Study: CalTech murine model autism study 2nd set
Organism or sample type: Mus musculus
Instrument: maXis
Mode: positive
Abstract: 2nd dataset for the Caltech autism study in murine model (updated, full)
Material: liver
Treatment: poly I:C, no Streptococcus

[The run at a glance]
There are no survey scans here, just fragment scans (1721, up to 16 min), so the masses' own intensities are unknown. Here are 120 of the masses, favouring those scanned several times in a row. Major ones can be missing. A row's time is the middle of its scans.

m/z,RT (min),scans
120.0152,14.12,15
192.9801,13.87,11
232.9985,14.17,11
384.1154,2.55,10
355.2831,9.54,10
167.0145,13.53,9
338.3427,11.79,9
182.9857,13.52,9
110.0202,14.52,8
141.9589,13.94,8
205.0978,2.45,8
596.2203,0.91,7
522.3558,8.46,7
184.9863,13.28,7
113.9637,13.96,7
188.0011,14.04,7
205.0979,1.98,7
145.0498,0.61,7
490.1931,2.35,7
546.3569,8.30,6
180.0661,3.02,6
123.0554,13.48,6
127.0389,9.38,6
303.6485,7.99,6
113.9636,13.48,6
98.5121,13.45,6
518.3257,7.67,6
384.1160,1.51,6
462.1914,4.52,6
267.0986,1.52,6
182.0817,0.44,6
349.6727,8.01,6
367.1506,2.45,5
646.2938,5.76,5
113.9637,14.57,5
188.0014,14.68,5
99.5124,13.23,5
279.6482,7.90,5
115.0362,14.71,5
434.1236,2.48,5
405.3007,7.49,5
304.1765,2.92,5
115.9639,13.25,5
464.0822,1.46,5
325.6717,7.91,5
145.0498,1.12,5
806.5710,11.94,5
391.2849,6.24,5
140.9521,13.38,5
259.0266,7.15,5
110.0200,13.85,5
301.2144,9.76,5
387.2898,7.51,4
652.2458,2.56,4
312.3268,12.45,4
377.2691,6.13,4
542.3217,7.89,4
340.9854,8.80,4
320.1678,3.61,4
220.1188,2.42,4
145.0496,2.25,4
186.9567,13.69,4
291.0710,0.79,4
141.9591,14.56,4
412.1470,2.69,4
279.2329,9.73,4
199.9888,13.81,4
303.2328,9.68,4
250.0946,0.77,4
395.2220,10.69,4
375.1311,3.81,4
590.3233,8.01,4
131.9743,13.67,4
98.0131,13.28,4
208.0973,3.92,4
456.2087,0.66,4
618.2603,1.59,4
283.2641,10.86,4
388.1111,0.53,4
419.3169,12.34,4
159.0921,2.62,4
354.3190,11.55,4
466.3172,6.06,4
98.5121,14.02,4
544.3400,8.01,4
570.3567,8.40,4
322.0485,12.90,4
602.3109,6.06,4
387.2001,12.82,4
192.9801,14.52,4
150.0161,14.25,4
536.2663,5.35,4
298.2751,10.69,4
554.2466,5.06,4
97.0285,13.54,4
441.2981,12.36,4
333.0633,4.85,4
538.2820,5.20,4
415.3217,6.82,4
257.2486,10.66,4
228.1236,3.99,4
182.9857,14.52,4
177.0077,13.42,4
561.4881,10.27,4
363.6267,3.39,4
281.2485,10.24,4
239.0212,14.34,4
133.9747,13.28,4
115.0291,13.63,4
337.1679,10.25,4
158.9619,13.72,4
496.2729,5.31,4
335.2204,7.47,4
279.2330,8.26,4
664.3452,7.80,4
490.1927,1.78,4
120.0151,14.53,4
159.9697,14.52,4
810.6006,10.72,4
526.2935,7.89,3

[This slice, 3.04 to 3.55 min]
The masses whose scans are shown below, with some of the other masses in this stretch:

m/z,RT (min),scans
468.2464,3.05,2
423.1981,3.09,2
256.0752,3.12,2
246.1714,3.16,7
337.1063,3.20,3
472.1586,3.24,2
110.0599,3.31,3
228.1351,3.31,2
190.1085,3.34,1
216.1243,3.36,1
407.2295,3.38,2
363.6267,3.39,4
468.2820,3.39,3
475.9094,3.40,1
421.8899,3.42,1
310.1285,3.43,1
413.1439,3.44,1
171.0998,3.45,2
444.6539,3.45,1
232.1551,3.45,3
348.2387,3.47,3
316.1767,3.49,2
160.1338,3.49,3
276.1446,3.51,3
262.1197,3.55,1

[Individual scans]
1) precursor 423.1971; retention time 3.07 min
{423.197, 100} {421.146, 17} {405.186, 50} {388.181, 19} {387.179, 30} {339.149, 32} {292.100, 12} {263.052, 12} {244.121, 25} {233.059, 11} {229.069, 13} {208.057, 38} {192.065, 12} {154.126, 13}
Best ion formula, uncertain: C17H31N2O10+. A better scan would help confirm this.

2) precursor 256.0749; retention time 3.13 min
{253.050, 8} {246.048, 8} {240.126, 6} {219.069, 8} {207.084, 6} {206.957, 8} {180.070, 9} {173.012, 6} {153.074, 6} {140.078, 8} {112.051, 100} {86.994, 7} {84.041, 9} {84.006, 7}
Tentative formulas, best first: C11H15NO4P+ 0.08.

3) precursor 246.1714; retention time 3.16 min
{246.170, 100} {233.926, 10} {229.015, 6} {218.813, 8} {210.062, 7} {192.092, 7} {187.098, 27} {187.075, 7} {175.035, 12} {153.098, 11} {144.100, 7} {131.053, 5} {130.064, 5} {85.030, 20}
Best ion formula, uncertain: C12H24NO4+.

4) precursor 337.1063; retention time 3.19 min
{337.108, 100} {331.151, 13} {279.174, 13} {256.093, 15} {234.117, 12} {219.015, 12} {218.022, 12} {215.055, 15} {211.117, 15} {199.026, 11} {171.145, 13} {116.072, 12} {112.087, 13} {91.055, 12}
Composition C18H18NaO5+; not identified further. Another ion of the same compound would help confirm this. Some main peaks are unassigned, so the spectrum may be mixed.

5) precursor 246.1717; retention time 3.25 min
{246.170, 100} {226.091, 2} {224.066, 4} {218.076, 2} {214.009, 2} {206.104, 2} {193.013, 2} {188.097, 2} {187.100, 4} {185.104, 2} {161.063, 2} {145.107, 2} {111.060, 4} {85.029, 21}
Best ion formula, uncertain: C12H24NO4+.
Peak formulas, by exact mass: 85.029: C4H5O2+; 246.170: precursor

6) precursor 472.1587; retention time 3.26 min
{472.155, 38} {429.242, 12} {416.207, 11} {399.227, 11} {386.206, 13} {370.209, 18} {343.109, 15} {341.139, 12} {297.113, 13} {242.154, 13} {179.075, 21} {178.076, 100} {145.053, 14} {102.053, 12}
Best ion formula, uncertain: C20H22N7O7+. Some main peaks are unassigned, so the spectrum may be mixed.

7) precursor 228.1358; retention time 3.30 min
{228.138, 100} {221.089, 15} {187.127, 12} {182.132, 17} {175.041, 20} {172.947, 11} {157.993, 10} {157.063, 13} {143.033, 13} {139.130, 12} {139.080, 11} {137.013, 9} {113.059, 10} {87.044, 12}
Fragments with one fitting formula: 87.044 C4H7O2+.

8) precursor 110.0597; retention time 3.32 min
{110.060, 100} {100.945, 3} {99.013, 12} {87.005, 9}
Best ion formula, uncertain: C6H8NO+.

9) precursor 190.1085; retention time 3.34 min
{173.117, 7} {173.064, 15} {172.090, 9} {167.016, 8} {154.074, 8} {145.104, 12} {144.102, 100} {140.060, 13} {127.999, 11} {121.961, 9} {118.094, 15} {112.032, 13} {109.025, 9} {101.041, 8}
Best ion formula, uncertain: C8H16NO4+. A better scan would help confirm this.
Peak formulas, by exact mass: 144.102: C7H14NO2+

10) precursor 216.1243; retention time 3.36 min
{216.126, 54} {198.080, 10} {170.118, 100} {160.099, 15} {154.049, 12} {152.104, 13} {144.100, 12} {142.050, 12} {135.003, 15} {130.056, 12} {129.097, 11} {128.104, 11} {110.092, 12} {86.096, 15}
Tentative formulas, best first: C10H18NO4+ 0.58. The first would be C10H17NO4 as [M+H]+. Assuming C10H18NO4+: fragment formulas: 170.118 C9H16NO2+, 154.049 C7H8NO3+, 142.050 C6H8NO3+, 86.096 C5H12N+. Neutral losses: CH2O2 to 170.118.

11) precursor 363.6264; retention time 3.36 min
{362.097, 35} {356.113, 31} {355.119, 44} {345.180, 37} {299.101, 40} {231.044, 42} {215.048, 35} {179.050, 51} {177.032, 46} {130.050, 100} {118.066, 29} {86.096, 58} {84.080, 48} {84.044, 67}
Fragments with one fitting formula: 118.066 C8H8N+, 86.096 C5H12N+, 84.080 C5H10N+.

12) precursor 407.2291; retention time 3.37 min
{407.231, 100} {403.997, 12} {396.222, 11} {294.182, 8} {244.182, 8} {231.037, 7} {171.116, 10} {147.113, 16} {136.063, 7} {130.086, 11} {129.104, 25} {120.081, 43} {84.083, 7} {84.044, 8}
Best ion formula, uncertain: C20H31N4O5+.
Peak formulas, by exact mass: 84.044: C4H6NO+; 120.081: C8H10N+; 130.086: C6H12NO2+; 136.063: C7H8N2O+•; 147.113: C6H15N2O2+; 171.116: C13H15+; 244.182: C15H22N3+; 294.182: C15H24N3O3+; 407.231: precursor

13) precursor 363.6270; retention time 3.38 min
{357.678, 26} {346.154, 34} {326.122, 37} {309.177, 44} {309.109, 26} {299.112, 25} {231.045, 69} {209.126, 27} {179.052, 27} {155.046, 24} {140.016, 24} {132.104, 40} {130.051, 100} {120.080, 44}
Fragments with one fitting formula: 130.051 C5H8NO3+.

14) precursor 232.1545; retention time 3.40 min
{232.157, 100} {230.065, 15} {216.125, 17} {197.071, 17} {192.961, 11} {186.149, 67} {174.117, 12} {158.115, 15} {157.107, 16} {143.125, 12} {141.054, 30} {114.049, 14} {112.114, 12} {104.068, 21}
Neutral losses: CH2O2 to 186.149.

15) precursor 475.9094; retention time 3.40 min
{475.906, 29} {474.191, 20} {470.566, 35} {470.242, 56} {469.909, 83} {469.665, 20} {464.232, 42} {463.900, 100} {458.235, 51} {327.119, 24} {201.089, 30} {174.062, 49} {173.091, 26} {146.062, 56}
No confident match or formula.

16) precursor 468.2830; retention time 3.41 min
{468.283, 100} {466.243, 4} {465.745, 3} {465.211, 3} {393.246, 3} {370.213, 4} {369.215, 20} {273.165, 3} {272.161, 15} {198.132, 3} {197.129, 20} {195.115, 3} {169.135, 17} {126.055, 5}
Not annotated.

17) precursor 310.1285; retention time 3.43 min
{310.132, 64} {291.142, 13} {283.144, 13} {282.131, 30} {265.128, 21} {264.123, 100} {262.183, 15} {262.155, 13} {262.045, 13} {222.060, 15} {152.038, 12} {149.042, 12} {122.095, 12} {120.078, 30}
Neutral losses: CH2O2 to 264.123.

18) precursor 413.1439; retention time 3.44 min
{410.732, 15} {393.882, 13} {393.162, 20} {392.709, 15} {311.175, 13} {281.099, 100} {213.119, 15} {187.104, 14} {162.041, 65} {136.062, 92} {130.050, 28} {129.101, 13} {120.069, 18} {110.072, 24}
Likely N6-Threonylcarbamoyladenosine, CC(O)C(NC(=O)Nc1ncnc2c1ncn2C1OC(CO)C(O)C1O)C(=O)O or a close isomer (C15H20N6O8, [M+H]+). Class: Purine nucleosides.
Peak formulas, by exact mass: 110.072: C5H8N3+; 120.069: C7H8N2+•; 130.050: C5H8NO3+; 136.062: C5H6N5+; 281.099: C10H13N6O4+
Ranked candidates for C15H20N6O8 [M+H]+: 0.43 N6-Threonylcarbamoyladenosine, CC(O)C(NC(=O)Nc1ncnc2c1ncn2C1OC(CO)C(O)C1O)C(=O)O; 0.03 CC(O)C(NC(=O)Nc1ncnc2c1ncn2C1(CO)OCC(O)C1O)C(=O)O; 0.54 other

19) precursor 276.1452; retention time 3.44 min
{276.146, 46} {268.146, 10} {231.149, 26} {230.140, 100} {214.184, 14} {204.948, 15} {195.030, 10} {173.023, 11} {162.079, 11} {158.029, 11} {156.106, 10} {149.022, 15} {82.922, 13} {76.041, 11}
Best ion formula, uncertain: C12H22NO6+.

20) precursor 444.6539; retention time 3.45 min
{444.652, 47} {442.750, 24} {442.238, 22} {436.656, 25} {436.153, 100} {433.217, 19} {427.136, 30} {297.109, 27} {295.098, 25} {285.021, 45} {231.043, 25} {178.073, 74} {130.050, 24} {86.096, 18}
Fragments with one fitting formula: 130.050 C5H8NO3+, 86.096 C5H12N+.

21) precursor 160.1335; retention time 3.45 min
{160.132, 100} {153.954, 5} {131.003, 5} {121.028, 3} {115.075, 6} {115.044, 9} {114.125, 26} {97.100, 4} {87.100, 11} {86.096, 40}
Composition C8H18NO2+; not identified further. A better scan would help confirm this.

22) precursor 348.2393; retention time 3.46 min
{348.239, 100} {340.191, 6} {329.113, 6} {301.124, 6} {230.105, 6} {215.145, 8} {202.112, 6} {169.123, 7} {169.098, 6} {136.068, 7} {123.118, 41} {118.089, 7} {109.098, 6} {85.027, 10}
Fragments with one fitting formula: 123.118 C9H15+.

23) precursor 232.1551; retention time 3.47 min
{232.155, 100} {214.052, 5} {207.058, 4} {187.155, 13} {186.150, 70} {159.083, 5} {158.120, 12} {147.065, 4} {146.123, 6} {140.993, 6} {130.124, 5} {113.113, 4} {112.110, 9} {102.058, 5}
Composition C11H22NO4+; not identified further. Class: Carboxylic acids and derivatives.
Peak formulas, by exact mass: 130.124: C7H16NO+; 147.065: C6H11O4+; 186.150: C10H20NO2+; 232.155: precursor

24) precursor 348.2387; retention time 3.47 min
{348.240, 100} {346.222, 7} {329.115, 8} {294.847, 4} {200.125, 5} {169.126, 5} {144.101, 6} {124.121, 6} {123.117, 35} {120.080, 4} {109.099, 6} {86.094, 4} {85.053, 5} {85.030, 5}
Tentative formulas, best first: C17H34NO6+ 0.18. Fragments with one fitting formula: 123.117 C9H15+.

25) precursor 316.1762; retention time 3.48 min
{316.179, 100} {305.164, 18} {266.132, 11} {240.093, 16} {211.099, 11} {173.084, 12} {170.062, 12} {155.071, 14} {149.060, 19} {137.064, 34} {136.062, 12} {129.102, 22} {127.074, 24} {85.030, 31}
Best ion formula, uncertain: C15H26NO6+. The call may need more than this one scan.

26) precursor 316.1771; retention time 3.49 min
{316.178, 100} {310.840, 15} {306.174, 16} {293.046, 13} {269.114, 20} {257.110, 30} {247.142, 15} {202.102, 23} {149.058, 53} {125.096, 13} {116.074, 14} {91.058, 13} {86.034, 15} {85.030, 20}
Fragments with one fitting formula: 85.030 C4H5O2+.

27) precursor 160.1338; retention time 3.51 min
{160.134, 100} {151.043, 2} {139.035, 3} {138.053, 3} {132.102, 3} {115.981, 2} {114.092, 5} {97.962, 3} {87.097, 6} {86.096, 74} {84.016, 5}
Composition C8H18NO2+; not identified further.
Peak formulas, by exact mass: 86.096: C5H12N+; 114.092: C6H12NO+; 132.102: C6H14NO2+; 160.134: precursor

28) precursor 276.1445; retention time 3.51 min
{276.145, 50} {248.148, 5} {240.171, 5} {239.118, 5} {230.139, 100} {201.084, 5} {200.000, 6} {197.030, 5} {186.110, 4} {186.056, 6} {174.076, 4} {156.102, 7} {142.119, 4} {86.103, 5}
Best ion formula, uncertain: C12H22NO6+. Class: Carboxylic acids and derivatives.
Peak formulas, by exact mass: 156.102: C8H14NO2+; 174.076: C7H12NO4+; 230.139: C11H20NO4+; 248.148: C11H22NO5+; 276.145: precursor

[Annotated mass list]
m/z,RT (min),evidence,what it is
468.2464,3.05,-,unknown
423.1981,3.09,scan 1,tentatively C17H31N2O10+
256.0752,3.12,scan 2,unknown
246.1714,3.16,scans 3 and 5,tentatively C12H24NO4+
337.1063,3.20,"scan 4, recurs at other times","probably C18H18NaO5+ (the spectrum may be mixed) (perhaps background, or a peak's tail)"
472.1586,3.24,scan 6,tentatively C20H22N7O7+ (the spectrum may be mixed)
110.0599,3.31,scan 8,tentatively C6H8NO+
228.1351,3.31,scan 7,unknown
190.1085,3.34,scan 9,tentatively C8H16NO4+
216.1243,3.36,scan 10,unknown
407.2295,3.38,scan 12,tentatively C20H31N4O5+
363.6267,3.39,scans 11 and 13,unknown
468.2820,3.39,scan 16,unknown
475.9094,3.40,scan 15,unknown
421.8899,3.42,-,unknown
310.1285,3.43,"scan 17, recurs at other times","unknown (perhaps background, or a peak's tail)"
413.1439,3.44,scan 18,"likely N6-Threonylcarbamoyladenosine or an isomer, C15H20N6O8 [M+H]+"
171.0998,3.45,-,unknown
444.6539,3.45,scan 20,unknown
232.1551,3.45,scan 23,C11H22NO4+
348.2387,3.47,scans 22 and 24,unknown
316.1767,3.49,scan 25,tentatively C15H26NO6+
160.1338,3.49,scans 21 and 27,probably C8H18NO2+
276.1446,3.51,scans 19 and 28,tentatively C12H22NO6+
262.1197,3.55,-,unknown